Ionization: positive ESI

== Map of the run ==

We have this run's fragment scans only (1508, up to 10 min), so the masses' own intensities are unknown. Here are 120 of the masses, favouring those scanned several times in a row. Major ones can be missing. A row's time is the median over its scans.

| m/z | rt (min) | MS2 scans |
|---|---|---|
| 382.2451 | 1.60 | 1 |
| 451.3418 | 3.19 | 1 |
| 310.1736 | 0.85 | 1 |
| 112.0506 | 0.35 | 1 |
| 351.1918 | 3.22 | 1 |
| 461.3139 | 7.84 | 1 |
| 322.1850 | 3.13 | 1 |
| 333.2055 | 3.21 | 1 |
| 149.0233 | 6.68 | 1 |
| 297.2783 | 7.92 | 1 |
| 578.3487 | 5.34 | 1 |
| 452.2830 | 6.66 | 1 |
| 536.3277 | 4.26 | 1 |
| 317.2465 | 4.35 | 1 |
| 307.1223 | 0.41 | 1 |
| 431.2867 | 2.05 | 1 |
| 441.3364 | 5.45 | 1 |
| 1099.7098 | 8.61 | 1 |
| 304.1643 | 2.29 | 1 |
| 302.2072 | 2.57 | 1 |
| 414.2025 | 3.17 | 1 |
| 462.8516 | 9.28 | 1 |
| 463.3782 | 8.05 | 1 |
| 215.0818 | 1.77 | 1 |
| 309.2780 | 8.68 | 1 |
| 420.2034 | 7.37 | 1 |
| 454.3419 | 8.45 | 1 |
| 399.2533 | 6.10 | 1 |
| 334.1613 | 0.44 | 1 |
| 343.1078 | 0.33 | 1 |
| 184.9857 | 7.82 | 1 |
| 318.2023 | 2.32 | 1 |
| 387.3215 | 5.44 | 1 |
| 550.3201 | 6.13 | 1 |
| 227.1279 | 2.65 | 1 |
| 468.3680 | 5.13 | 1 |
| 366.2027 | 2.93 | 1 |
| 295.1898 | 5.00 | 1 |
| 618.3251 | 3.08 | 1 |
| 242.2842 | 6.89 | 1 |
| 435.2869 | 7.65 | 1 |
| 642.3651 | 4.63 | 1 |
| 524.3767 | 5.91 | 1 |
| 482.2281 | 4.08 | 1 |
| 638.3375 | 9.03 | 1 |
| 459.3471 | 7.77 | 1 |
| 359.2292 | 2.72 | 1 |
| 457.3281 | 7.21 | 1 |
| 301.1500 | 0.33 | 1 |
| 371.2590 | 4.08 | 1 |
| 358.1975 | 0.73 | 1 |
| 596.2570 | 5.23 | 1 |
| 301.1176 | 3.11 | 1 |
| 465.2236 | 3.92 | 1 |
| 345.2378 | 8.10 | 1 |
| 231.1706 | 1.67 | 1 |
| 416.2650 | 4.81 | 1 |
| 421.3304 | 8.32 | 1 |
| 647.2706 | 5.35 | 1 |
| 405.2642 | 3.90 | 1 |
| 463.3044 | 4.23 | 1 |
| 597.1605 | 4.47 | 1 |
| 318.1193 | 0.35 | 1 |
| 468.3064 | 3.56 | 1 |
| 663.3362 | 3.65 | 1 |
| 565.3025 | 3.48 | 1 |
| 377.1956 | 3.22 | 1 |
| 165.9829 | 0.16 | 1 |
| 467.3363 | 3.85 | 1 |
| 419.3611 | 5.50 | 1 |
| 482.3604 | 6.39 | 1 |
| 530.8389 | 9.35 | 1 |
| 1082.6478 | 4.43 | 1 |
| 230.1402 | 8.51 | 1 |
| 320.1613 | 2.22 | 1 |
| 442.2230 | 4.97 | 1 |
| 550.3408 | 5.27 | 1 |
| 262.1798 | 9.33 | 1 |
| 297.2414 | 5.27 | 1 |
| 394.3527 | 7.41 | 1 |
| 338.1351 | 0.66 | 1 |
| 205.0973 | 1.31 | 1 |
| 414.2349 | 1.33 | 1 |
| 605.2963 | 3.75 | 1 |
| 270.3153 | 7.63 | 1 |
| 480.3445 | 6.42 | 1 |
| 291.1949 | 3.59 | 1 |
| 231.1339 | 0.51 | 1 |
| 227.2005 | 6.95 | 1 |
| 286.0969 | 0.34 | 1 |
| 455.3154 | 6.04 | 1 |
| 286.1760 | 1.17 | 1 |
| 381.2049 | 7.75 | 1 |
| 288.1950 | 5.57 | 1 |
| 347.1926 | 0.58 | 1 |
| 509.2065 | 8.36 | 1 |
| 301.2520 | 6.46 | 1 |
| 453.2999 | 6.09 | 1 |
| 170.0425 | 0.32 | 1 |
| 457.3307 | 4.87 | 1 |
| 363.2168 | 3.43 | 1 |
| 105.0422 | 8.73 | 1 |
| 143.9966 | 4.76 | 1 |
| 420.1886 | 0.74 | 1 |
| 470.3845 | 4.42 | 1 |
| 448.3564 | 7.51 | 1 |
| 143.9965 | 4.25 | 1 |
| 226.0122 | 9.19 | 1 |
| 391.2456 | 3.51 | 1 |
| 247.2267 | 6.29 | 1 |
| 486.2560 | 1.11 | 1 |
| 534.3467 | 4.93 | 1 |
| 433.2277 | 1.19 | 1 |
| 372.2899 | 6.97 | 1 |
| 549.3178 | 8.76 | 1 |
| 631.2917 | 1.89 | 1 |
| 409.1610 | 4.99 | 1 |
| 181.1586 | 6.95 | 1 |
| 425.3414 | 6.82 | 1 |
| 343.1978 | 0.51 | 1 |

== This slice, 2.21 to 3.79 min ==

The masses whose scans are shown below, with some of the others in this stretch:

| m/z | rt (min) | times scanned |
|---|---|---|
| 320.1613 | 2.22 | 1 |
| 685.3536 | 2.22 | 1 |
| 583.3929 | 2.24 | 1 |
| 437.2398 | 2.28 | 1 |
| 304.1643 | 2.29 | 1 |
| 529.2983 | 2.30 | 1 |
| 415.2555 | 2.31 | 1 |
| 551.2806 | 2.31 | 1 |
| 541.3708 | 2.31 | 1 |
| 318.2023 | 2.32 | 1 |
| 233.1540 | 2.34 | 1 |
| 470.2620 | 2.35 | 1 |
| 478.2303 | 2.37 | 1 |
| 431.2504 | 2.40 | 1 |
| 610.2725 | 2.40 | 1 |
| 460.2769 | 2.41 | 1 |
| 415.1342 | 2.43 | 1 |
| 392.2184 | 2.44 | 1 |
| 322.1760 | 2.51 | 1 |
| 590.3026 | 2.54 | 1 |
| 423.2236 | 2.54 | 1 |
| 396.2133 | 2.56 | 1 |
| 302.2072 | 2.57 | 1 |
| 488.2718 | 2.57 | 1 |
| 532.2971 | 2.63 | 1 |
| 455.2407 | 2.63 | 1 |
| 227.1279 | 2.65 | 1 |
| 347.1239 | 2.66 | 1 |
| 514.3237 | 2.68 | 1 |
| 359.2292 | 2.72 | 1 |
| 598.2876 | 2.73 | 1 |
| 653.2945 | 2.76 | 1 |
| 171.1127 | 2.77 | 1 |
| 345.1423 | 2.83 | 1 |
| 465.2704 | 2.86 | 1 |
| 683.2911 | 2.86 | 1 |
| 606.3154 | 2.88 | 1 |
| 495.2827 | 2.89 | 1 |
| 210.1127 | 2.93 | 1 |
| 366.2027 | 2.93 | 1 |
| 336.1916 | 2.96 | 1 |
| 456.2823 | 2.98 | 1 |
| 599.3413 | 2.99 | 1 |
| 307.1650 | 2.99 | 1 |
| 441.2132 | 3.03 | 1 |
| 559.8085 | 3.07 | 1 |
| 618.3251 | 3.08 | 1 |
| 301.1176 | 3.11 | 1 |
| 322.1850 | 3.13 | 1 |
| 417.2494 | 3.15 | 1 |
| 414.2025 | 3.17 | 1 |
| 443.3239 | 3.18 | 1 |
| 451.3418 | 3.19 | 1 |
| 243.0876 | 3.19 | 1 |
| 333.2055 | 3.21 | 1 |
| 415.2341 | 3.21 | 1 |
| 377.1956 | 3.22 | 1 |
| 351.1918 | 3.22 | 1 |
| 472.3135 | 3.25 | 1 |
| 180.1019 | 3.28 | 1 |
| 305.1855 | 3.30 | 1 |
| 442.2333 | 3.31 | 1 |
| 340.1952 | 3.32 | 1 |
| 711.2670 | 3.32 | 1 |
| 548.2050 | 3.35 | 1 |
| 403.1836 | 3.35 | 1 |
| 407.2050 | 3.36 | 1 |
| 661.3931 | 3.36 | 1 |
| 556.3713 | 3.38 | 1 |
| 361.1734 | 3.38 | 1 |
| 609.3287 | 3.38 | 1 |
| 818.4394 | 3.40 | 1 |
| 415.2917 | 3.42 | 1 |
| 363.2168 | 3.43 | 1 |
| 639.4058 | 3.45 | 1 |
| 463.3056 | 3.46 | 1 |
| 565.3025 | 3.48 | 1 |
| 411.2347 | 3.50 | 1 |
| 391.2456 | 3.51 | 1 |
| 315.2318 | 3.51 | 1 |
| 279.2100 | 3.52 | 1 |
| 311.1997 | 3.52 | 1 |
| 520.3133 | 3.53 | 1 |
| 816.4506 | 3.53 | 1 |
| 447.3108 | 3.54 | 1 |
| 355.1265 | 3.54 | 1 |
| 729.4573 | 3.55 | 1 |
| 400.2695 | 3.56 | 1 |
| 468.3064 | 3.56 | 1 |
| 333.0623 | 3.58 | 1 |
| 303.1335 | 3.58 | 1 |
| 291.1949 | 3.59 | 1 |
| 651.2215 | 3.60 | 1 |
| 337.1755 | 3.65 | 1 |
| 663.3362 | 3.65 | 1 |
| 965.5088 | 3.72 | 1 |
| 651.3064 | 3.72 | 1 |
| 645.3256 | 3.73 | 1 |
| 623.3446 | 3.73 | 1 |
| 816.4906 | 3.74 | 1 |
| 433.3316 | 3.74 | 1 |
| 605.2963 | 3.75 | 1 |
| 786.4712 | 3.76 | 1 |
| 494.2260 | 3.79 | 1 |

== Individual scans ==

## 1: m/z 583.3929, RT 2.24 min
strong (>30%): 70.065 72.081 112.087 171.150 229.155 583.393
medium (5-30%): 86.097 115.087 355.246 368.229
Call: Likely formula C27H50N8O6 ([M+H]+, ion C27H51N8O6+). (p = 0.97).
Peaks: 70.065 C4H8N+; 72.081 C4H10N+; 86.097 C5H12N+; 112.087 C5H10N3+; 115.087 C5H11N2O+; 171.150 C9H19N2O+; 229.155 C11H21N2O3+; 368.229 C17H30N5O4+; 583.393 precursor

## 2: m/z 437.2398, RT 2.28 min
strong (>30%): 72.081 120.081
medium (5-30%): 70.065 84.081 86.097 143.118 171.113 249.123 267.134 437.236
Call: Likely formula C21H32N4O6 ([M+H]+, ion C21H33N4O6+). (p = 0.93). Likely class: Polypeptides.
Possible structures for C21H32N4O6 [M+H]+ (probability): CC(C)CC(NC(=O)CN)C(=O)NC(C(=O)NC(Cc1ccccc1)C(=O)O)C(C)O (in silico) 13%; other 87%
Peaks: 70.065 C4H8N+; 72.081 C4H10N+; 84.081 C5H10N+; 86.097 C5H12N+; 120.081 C8H10N+; 143.118 C7H15N2O+; 171.113 C8H15N2O2+; 249.123 C13H17N2O3+; 267.134 C13H19N2O4+; 437.236 precursor

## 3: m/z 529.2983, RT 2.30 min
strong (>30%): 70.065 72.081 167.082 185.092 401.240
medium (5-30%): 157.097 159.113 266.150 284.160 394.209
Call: Likely formula C23H40N6O8 ([M+H]+, ion C23H41N6O8+). (p = 0.90).
Peaks: 70.065 C4H8N+; 72.081 C4H10N+; 157.097 C7H13N2O2+; 159.113 C7H15N2O2+; 167.082 C8H11N2O2+; 185.092 C8H13N2O3+; 266.150 C13H20N3O3+; 284.160 C13H22N3O4+; 394.209 C18H28N5O5+; 401.240 C18H33N4O6+

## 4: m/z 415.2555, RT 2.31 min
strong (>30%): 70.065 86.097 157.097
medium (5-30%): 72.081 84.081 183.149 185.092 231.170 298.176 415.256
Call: Likely formula C19H34N4O6 ([M+H]+, ion C19H35N4O6+). (p = 0.94). Likely class: Polypeptides.
Possible structures for C19H34N4O6 [M+H]+ (probability): CCC(C)C(NC(=O)C(CO)NC(=O)C1CCCN1)C(=O)NC(C(=O)O)C(C)C (in silico) 17%; CC(C)CC(NC(=O)C(CO)NC(=O)C1CCCN1)C(=O)NC(C(=O)O)C(C)C (in silico) 3%; other 80%
Peaks: 70.065 C4H8N+; 72.081 C4H10N+; 84.081 C5H10N+; 86.097 C5H12N+; 157.097 C7H13N2O2+; 183.149 C10H19N2O+; 185.092 C8H13N2O3+; 231.170 C11H23N2O3+; 298.176 C14H24N3O4+; 415.256 precursor

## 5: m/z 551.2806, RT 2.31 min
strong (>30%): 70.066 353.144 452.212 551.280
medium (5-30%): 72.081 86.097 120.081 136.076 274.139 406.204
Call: Comes out with scan 3, and together they fit one molecule, C23H40N6O8, as [M+H]+ there and [M+Na]+ here. That would make the ion C23H40N6NaO8+.
Peaks: 70.066 C4H8N+; 72.081 C4H10N+; 86.097 C5H12N+; 120.081 C8H10N+; 136.076 C8H10NO+; 274.139 C11H20N3O5+; 551.280 precursor

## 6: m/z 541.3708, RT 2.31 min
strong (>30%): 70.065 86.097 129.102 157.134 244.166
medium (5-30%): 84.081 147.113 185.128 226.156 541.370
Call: Likely formula C26H48N6O6 ([M+H]+, ion C26H49N6O6+). (p = 0.99). Likely class: Polypeptides.
Peaks: 70.065 C4H8N+; 84.081 C5H10N+; 86.097 C5H12N+; 129.102 C6H13N2O+; 147.113 C6H15N2O2+; 157.134 C8H17N2O+; 185.128 C9H17N2O2+; 226.156 C11H20N3O2+; 244.166 C11H22N3O3+; 541.370 precursor

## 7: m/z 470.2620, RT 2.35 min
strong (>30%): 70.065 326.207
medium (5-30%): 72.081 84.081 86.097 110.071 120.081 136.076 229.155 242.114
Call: Small ions: 136.076 C8H10NO+, 120.081 C8H10N+, 110.071 C5H8N3+, 86.097 C5H12N+, 84.081 C5H10N+, 72.081 C4H10N+, 70.065 C4H8N+. Commonly read as 136.076 (tyrosine immonium), 86.097 (leucine or isoleucine immonium), 70.065 (proline immonium), though other structures fit.

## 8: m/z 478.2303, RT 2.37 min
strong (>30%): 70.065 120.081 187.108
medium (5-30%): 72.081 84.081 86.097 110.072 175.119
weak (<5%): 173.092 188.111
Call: Composition C22H32N5O7+; not identified further. (p = 0.94). Likely class: Polypeptides.
Peaks: 70.065 C4H8N+; 72.081 C4H10N+; 84.081 C5H10N+; 86.097 C5H12N+; 110.072 C5H8N3+; 120.081 C8H10N+; 173.092 C7H13N2O3+; 175.119 C6H15N4O2+; 187.108 C8H15N2O3+

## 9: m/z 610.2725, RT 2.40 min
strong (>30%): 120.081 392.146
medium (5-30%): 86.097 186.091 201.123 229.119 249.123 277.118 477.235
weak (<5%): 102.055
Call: Likely formula C27H39N5O11 ([M+H]+, ion C27H40N5O11+). (p = 0.98). Likely class: Polypeptides.
Possible structures for C27H39N5O11 [M+H]+ (probability): CCC(C)C(NC(=O)C(CC(=O)O)NC(=O)C(CCC(=O)O)NC(=O)C(N)Cc1ccccc1)C(=O)NC(CO)C(=O)O (in silico) 12%; CC(C)CC(NC(=O)C(CC(=O)O)NC(=O)C(CCC(=O)O)NC(=O)C(N)Cc1ccccc1)C(=O)NC(CO)C(=O)O (in silico) 4%; other 84%
Peaks: 86.097 C5H12N+; 102.055 C4H8NO2+; 120.081 C8H10N+; 186.091 C12H12NO+; 201.123 C9H17N2O3+; 229.119 C10H17N2O4+; 249.123 C13H17N2O3+; 277.118 C14H17N2O4+; 392.146 C18H22N3O7+

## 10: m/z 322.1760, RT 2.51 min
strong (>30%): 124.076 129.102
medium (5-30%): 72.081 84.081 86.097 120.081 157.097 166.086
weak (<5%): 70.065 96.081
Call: Likely formula C16H23N3O4 ([M+H]+, ion C16H24N3O4+). (p = 0.97).
Possible structures for C16H23N3O4 [M+H]+ (probability): Val-Gly-Phe, CC(C)C(N)C(=O)NCC(=O)NC(Cc1ccccc1)C(=O)O 48%; other 52%
Peaks: 70.065 C4H8N+; 72.081 C4H10N+; 84.081 C5H10N+; 86.097 C5H12N+; 120.081 C8H10N+; 124.076 C7H10NO+; 129.102 C6H13N2O+; 157.097 C7H13N2O2+; 166.086 C9H12NO2+

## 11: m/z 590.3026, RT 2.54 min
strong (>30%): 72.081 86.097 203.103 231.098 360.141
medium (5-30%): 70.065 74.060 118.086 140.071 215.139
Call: Small ions: 118.086 C5H12NO2+, 86.097 C5H12N+, 74.060 C3H8NO+, 72.081 C4H10N+, 70.065 C4H8N+. Commonly read as 86.097 (leucine or isoleucine immonium), 70.065 (proline immonium), though other structures fit.

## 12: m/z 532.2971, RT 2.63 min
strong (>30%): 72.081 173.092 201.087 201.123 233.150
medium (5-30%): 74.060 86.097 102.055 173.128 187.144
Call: Likely formula C23H41N5O9 ([M+H]+, ion C23H42N5O9+). (p = 1.00). Likely class: Carboxylic acids and derivatives.
Peaks: 72.081 C4H10N+; 74.060 C3H8NO+; 86.097 C5H12N+; 102.055 C4H8NO2+; 173.092 C7H13N2O3+; 173.128 C8H17N2O2+; 187.144 C9H19N2O2+; 201.087 C8H13N2O4+; 201.123 C9H17N2O3+; 233.150 C10H21N2O4+

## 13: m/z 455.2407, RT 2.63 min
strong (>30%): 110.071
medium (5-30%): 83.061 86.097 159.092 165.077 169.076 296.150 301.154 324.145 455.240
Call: Likely formula C23H30N6O4 ([M+H]+, ion C23H31N6O4+). (p = 0.95).
Possible structures for C23H30N6O4 [M+H]+ (probability): CCC(C)C(NC(=O)C(Cc1c[nH]c2ccccc12)NC(=O)C(N)Cc1cnc[nH]1)C(=O)O 11%; CC(C)CC(NC(=O)C(Cc1c[nH]c2ccccc12)NC(=O)C(N)Cc1cnc[nH]1)C(=O)O 7%; other 82%
Peaks: 83.061 C4H7N2+; 86.097 C5H12N+; 110.071 C5H8N3+; 159.092 C10H11N2+; 165.077 C7H9N4O+; 169.076 C11H9N2+; 296.150 C16H18N5O+; 301.154 C17H21N2O3+; 324.145 C17H18N5O2+; 455.240 precursor

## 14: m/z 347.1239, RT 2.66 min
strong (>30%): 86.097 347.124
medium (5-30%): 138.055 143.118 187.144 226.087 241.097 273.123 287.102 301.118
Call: Ion formula probably C17H19N2O6+. (p = 0.78).
Peaks: 86.097 C5H12N+; 138.055 C7H8NO2+; 226.087 C14H12NO2+; 241.097 C14H13N2O2+; 273.123 C15H17N2O3+ (loss of C2H2O3); 287.102 C15H15N2O4+ (loss of C2H4O2); 301.118 C16H17N2O4+ (loss of CH2O2); 347.124 precursor

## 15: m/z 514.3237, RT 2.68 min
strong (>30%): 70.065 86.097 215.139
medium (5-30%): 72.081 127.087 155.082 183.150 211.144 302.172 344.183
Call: Likely formula C24H43N5O7 ([M+H]+, ion C24H44N5O7+). (p = 0.92). Likely class: Polypeptides. This scan alone may not settle the call.
Peaks: 70.065 C4H8N+; 72.081 C4H10N+; 86.097 C5H12N+; 127.087 C6H11N2O+; 155.082 C7H11N2O2+; 183.150 C10H19N2O+; 211.144 C11H19N2O2+; 215.139 C10H19N2O3+; 302.172 C13H24N3O5+; 344.183 C15H26N3O6+

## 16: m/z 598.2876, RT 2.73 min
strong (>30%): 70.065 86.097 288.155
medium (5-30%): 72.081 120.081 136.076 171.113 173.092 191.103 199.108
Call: Ion formula probably C30H40N5O8+. (p = 0.80).
Peaks: 70.065 C4H8N+; 72.081 C4H10N+; 86.097 C5H12N+; 120.081 C8H10N+; 136.076 C8H10NO+; 171.113 C8H15N2O2+; 173.092 C7H13N2O3+; 191.103 C7H15N2O4+; 199.108 C9H15N2O3+; 288.155 C12H22N3O5+

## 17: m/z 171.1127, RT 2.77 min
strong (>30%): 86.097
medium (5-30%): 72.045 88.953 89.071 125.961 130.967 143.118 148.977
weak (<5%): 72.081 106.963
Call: Likely formula C8H14N2O2 ([M+H]+, ion C8H15N2O2+). (p = 0.71).
Possible structures for C8H14N2O2 [M+H]+ (probability): 2-methyl-5-propan-2-yl-2,5-dihydropyrazine-3,6-diol, CC1N=C(O)C(C(C)C)N=C1O 6%; 3-(2-methylpropyl)piperazine-2,5-dione, CC(C)CC1NC(=O)CNC1=O 4%; other 90%
Peaks: 72.045 C3H6NO+ (loss of C5H9NO); 72.081 C4H10N+ (loss of C4H5NO2); 86.097 C5H12N+ (loss of C3H3NO2); 89.071 C3H9N2O+ (loss of C5H6O); 143.118 C7H15N2O+ (loss of CO)

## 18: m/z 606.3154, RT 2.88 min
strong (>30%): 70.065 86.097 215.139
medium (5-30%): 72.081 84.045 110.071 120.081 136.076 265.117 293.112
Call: Composition C29H44N5O9+; not identified further. (p = 0.98). Likely class: Polypeptides.
Peaks: 70.065 C4H8N+; 72.081 C4H10N+; 84.045 C4H6NO+; 86.097 C5H12N+; 110.071 C5H8N3+; 120.081 C8H10N+; 136.076 C8H10NO+; 215.139 C10H19N2O3+

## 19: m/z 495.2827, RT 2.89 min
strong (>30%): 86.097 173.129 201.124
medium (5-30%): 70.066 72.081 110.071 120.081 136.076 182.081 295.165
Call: Likely formula C24H38N4O7 ([M+H]+, ion C24H39N4O7+). (p = 0.98). Likely class: Polypeptides.
Possible structures for C24H38N4O7 [M+H]+ (probability): CCC(C)C(NC(=O)C(N)CO)C(=O)NC(C(=O)NC(Cc1ccc(O)cc1)C(=O)O)C(C)CC (in silico) 6%; CCC(C)C(NC(=O)C(N)CO)C(=O)NC(CC(C)C)C(=O)NC(Cc1ccc(O)cc1)C(=O)O (in silico) 4%; other 90%
Peaks: 70.066 C4H8N+; 72.081 C4H10N+; 86.097 C5H12N+; 110.071 C5H8N3+; 120.081 C8H10N+; 136.076 C8H10NO+; 173.129 C8H17N2O2+; 182.081 C9H12NO3+; 201.124 C9H17N2O3+; 295.165 C15H23N2O4+

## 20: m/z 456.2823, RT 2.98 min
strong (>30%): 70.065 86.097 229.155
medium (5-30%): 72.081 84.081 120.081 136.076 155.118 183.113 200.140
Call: Composition C21H38N5O6+; not identified further. (p = 0.99). Likely class: Polypeptides.
Peaks: 70.065 C4H8N+; 72.081 C4H10N+; 84.081 C5H10N+; 86.097 C5H12N+; 120.081 C8H10N+; 136.076 C8H10NO+; 155.118 C8H15N2O+; 183.113 C9H15N2O2+; 200.140 C9H18N3O2+; 229.155 C11H21N2O3+

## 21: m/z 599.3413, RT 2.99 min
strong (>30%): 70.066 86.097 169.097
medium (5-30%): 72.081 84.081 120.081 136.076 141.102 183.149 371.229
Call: Likely formula C27H46N6O9 ([M+H]+, ion C27H47N6O9+). (p = 0.89). Likely class: Polypeptides. This scan alone may not settle the call.
Peaks: 70.066 C4H8N+; 72.081 C4H10N+; 84.081 C5H10N+; 86.097 C5H12N+; 120.081 C8H10N+; 136.076 C8H10NO+; 141.102 C7H13N2O+; 169.097 C8H13N2O2+; 183.149 C10H19N2O+

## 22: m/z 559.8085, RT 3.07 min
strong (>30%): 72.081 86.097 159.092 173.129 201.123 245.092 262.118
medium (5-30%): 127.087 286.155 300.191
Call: Small ions: 159.092 C10H11N2+, 86.097 C5H12N+, 72.081 C4H10N+. Commonly read as 159.092 (tryptophan immonium), 86.097 (leucine or isoleucine immonium), though other structures fit.

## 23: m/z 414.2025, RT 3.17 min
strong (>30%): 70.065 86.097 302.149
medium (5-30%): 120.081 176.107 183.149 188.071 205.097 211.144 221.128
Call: Ion formula probably C22H28N3O5+. (p = 0.63).
Peaks: 70.065 C4H8N+; 86.097 C5H12N+; 120.081 C8H10N+; 176.107 C11H14NO+; 183.149 C10H19N2O+; 188.071 C11H10NO2+; 205.097 C11H13N2O2+; 211.144 C11H19N2O2+; 221.128 C12H17N2O2+; 302.149 C16H20N3O3+

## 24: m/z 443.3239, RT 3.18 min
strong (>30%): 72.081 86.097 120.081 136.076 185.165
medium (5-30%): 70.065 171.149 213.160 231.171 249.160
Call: Likely formula C22H42N4O5 ([M+H]+, ion C22H43N4O5+). (p = 0.98).
Peaks: 70.065 C4H8N+; 72.081 C4H10N+; 86.097 C5H12N+; 120.081 C8H10N+; 136.076 C8H10NO+; 171.149 C9H19N2O+; 185.165 C10H21N2O+; 213.160 C11H21N2O2+; 231.171 C11H23N2O3+

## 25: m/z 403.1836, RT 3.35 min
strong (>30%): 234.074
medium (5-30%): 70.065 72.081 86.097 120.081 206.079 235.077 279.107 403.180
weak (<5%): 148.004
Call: Small ions: 120.081 C8H10N+, 86.097 C5H12N+, 72.081 C4H10N+, 70.065 C4H8N+. Commonly read as 86.097 (leucine or isoleucine immonium), though other structures fit.

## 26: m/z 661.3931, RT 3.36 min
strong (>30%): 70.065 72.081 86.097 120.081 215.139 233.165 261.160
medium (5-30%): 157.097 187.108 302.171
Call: Likely formula C33H52N6O8 ([M+H]+, ion C33H53N6O8+). (p = 0.98). Likely class: Polypeptides.
Possible structures for C33H52N6O8 [M+H]+ (probability): CC(C)CC(NC(=O)C(N)Cc1ccccc1)C(=O)NC(C(=O)NC(CO)C(=O)N1CCCC1C(=O)NC(C(=O)O)C(C)C)C(C)C (in silico) 14%; other 86%
Peaks: 70.065 C4H8N+; 72.081 C4H10N+; 86.097 C5H12N+; 120.081 C8H10N+; 157.097 C7H13N2O2+; 187.108 C8H15N2O3+; 215.139 C10H19N2O3+; 233.165 C14H21N2O+; 261.160 C15H21N2O2+; 302.171 C13H24N3O5+

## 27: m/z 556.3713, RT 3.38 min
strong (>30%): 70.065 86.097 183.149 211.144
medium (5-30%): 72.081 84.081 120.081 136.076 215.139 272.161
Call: Likely formula C27H49N5O7 ([M+H]+, ion C27H50N5O7+). (p = 0.96). Likely class: Polypeptides.
Peaks: 70.065 C4H8N+; 72.081 C4H10N+; 84.081 C5H10N+; 86.097 C5H12N+; 120.081 C8H10N+; 136.076 C8H10NO+; 183.149 C10H19N2O+; 211.144 C11H19N2O2+; 215.139 C10H19N2O3+; 272.161 C12H22N3O4+

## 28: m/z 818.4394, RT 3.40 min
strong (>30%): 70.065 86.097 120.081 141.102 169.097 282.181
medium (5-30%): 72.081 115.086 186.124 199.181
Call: Small ions: 120.081 C8H10N+, 115.086 C5H11N2O+, 86.097 C5H12N+, 72.081 C4H10N+, 70.065 C4H8N+. Commonly read as 120.081 (phenylalanine immonium), 86.097 (leucine or isoleucine immonium), 70.065 (proline immonium), though other structures fit.

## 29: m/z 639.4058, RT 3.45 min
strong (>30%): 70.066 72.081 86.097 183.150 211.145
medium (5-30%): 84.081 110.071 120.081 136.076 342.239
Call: Likely formula C31H54N6O8 ([M+H]+, ion C31H55N6O8+). (p = 0.88). Likely class: Polypeptides.
Peaks: 70.066 C4H8N+; 72.081 C4H10N+; 84.081 C5H10N+; 86.097 C5H12N+; 110.071 C5H8N3+; 120.081 C8H10N+; 136.076 C8H10NO+; 183.150 C10H19N2O+; 211.145 C11H19N2O2+; 342.239 C17H32N3O4+

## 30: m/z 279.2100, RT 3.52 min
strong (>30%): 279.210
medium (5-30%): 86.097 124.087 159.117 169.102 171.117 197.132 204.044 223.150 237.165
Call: Small ions: 171.117 C13H15+, 169.102 C13H13+, 159.117 C12H15+, 86.097 C5H12N+. Commonly read as 86.097 (leucine or isoleucine immonium), though other structures fit.

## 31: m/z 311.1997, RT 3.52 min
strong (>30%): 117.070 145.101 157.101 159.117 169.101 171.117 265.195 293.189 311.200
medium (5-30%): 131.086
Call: Ion formula probably C21H27O2+. (p = 0.70).
Peaks: 117.070 C9H9+; 131.086 C10H11+; 145.101 C11H13+; 157.101 C12H13+; 159.117 C12H15+; 169.101 C13H13+; 171.117 C13H15+; 265.195 C20H25+ (loss of CH2O2); 293.189 C21H25O+ (loss of H2O); 311.200 precursor

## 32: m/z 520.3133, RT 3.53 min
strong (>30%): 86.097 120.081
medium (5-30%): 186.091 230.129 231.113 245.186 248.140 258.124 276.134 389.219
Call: Likely formula C26H41N5O6 ([M+H]+, ion C26H42N5O6+). (p = 1.00). Likely class: Polypeptides.
Peaks: 86.097 C5H12N+; 120.081 C8H10N+; 186.091 C12H12NO+; 230.129 C13H16N3O+; 231.113 C13H15N2O2+; 245.186 C12H25N2O3+; 248.140 C13H18N3O2+; 258.124 C14H16N3O2+; 276.134 C14H18N3O3+; 389.219 C20H29N4O4+

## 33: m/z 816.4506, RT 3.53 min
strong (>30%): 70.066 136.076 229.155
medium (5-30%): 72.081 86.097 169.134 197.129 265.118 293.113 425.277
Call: Likely formula C40H61N7O11 ([M+H]+, ion C40H62N7O11+). (p = 0.91). Likely class: Carboxylic acids and derivatives.
Peaks: 70.066 C4H8N+; 72.081 C4H10N+; 86.097 C5H12N+; 136.076 C8H10NO+; 169.134 C9H17N2O+; 197.129 C10H17N2O2+; 229.155 C11H21N2O3+; 265.118 C13H17N2O4+; 293.113 C14H17N2O5+

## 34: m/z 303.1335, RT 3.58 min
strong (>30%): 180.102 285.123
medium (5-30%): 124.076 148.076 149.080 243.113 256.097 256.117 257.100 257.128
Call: Likely formula C16H18N2O4 ([M+H]+, ion C16H19N2O4+). (p = 0.88).
Possible structures for C16H18N2O4 [M+H]+ (probability): C=CC1=C(C)C(=CC2=C(C)C(CCC(=O)O)C(=O)N2)NC1=O 17%; other 83%
Peaks: 124.076 C7H10NO+; 148.076 C9H10NO+; 180.102 C10H14NO2+; 243.113 C14H15N2O2+ (loss of C2H4O2); 256.097 C15H14NO3+ (loss of CH5NO); 257.128 C15H17N2O2+ (loss of CH2O2); 285.123 C16H17N2O3+ (loss of H2O)

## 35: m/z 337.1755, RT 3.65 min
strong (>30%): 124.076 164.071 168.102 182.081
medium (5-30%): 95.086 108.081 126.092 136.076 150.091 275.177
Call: Composition C17H25N2O5+; not identified further. This ion alone may not settle the call. (p = 0.90).
Peaks: 95.086 C7H11+; 108.081 C7H10N+; 124.076 C7H10NO+; 126.092 C7H12NO+; 136.076 C8H10NO+; 150.091 C9H12NO+; 164.071 C9H10NO2+; 168.102 C9H14NO2+; 182.081 C9H12NO3+; 275.177 C16H23N2O2+ (loss of CH2O3)

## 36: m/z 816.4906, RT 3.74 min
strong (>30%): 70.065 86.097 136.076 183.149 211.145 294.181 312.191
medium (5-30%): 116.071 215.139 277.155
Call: Small ions: 136.076 C8H10NO+, 116.071 C5H10NO2+, 86.097 C5H12N+, 70.065 C4H8N+. Commonly read as 136.076 (tyrosine immonium), 86.097 (leucine or isoleucine immonium), 70.065 (proline immonium), though other structures fit.

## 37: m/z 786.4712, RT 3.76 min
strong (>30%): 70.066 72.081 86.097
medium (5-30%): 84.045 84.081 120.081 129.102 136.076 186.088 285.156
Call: Small ions: 136.076 C8H10NO+, 129.102 C6H13N2O+, 120.081 C8H10N+, 86.097 C5H12N+, 84.081 C5H10N+, 84.045 C4H6NO+, 72.081 C4H10N+, 70.066 C4H8N+. Commonly read as 136.076 (tyrosine immonium), 120.081 (phenylalanine immonium), 86.097 (leucine or isoleucine immonium), though other structures fit.

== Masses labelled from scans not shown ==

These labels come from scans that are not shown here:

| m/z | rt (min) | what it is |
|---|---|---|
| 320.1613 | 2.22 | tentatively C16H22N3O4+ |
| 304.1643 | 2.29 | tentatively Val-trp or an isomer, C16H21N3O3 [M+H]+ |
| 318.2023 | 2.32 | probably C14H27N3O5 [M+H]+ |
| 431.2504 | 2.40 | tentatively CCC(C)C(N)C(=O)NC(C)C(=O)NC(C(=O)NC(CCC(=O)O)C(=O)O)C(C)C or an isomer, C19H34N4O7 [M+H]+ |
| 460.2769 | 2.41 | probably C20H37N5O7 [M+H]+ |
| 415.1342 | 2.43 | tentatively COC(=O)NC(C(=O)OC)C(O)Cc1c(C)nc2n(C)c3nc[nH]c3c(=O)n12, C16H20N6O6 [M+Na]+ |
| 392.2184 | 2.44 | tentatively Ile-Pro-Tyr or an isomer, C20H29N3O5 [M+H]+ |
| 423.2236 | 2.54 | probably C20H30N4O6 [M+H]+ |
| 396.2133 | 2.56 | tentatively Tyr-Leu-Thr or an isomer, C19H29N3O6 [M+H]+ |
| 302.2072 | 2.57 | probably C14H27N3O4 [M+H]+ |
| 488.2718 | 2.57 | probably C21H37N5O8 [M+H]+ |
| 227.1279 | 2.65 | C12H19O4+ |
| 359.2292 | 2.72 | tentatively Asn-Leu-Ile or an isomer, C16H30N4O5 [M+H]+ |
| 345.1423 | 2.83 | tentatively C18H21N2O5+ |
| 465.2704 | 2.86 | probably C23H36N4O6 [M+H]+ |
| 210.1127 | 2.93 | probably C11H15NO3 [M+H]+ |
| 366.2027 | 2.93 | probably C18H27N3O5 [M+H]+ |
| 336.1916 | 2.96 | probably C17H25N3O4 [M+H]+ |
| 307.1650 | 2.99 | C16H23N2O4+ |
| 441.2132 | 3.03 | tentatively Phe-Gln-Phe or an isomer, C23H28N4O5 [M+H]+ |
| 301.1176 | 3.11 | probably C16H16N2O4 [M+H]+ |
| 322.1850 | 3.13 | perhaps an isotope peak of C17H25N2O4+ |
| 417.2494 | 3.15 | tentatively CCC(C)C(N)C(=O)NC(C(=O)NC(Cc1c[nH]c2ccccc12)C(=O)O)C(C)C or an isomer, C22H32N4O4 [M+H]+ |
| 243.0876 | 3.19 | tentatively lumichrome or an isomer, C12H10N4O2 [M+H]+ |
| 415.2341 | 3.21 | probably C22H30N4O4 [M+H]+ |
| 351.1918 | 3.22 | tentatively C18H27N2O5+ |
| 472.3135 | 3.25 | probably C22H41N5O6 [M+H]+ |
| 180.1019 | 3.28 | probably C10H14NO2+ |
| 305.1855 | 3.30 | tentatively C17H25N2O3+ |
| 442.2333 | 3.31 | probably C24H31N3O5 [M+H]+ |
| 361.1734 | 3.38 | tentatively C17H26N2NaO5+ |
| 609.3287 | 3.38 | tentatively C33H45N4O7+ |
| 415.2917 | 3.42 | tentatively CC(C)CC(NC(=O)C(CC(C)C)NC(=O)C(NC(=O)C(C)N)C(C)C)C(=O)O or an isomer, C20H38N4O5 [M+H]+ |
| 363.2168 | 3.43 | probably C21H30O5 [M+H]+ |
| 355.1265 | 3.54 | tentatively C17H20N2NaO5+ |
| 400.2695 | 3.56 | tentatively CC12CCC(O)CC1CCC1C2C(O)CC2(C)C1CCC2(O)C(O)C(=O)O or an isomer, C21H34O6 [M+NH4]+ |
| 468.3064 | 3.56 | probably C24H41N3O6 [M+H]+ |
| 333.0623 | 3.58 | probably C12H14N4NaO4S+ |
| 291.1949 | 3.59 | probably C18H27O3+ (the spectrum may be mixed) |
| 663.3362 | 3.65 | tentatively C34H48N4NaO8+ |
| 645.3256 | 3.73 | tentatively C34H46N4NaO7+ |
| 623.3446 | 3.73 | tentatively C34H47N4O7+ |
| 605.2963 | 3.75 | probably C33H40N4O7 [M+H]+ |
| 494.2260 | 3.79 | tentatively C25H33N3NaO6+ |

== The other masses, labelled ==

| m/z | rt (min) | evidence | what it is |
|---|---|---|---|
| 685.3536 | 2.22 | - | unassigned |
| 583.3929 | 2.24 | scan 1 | probably C27H50N8O6 [M+H]+ |
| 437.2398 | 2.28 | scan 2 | probably C21H32N4O6 [M+H]+ |
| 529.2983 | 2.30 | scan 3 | probably C23H40N6O8 [M+H]+ |
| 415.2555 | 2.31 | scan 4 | probably C19H34N4O6 [M+H]+ |
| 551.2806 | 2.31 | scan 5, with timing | probably [M+Na]+ of the molecule that gives 529.2983 (C23H40N6O8) |
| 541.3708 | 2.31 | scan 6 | probably C26H48N6O6 [M+H]+ |
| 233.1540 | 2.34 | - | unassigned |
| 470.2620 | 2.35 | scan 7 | unassigned |
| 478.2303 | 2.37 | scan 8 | C22H32N5O7+ |
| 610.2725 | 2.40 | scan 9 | probably C27H39N5O11 [M+H]+ |
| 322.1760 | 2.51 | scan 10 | probably C16H23N3O4 [M+H]+ |
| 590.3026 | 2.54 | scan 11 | unassigned |
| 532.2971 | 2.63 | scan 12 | probably C23H41N5O9 [M+H]+ |
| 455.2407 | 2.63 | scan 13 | probably C23H30N6O4 [M+H]+ |
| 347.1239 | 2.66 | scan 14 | tentatively C17H19N2O6+ |
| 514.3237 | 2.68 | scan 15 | probably C24H43N5O7 [M+H]+ |
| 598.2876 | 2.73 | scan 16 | tentatively C30H40N5O8+ |
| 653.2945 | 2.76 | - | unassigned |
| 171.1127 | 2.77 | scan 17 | probably C8H14N2O2 [M+H]+ |
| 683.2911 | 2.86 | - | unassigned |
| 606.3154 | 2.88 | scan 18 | C29H44N5O9+ |
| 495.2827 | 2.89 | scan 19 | probably C24H38N4O7 [M+H]+ |
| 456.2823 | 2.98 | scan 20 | C21H38N5O6+ |
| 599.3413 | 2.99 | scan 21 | probably C27H46N6O9 [M+H]+ |
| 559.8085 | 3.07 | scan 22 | unassigned |
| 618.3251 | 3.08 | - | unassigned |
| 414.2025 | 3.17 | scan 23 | tentatively C22H28N3O5+ |
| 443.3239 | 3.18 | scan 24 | probably C22H42N4O5 [M+H]+ |
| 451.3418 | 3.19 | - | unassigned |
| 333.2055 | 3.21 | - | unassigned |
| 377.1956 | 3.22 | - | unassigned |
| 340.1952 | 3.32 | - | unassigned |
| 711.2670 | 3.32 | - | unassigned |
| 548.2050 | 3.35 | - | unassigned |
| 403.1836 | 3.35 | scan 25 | unassigned |
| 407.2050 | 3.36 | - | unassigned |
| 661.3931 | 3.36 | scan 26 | probably C33H52N6O8 [M+H]+ |
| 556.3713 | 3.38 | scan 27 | probably C27H49N5O7 [M+H]+ |
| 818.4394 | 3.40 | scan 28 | unassigned |
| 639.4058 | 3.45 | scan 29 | probably C31H54N6O8 [M+H]+ |
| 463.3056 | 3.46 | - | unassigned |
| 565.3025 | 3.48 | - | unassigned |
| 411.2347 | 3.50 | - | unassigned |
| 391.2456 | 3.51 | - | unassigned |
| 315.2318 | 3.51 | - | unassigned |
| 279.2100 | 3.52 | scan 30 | unassigned |
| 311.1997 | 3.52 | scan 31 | tentatively C21H27O2+ |
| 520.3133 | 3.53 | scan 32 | probably C26H41N5O6 [M+H]+ |
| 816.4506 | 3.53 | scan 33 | probably C40H61N7O11 [M+H]+ |
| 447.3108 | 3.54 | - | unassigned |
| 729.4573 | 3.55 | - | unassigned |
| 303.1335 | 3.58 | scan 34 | probably C16H18N2O4 [M+H]+ |
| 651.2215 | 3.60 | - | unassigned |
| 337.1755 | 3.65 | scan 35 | probably C17H25N2O5+ |
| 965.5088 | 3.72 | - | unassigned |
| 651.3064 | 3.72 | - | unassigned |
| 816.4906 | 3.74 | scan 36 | unassigned |
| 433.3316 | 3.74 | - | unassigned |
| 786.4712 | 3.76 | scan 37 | unassigned |

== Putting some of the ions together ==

- At 2.30 min, 2 masses probably come from one molecule, C23H40N6O8: 529.2983 [M+H]+ and 551.2806 [M+Na]+.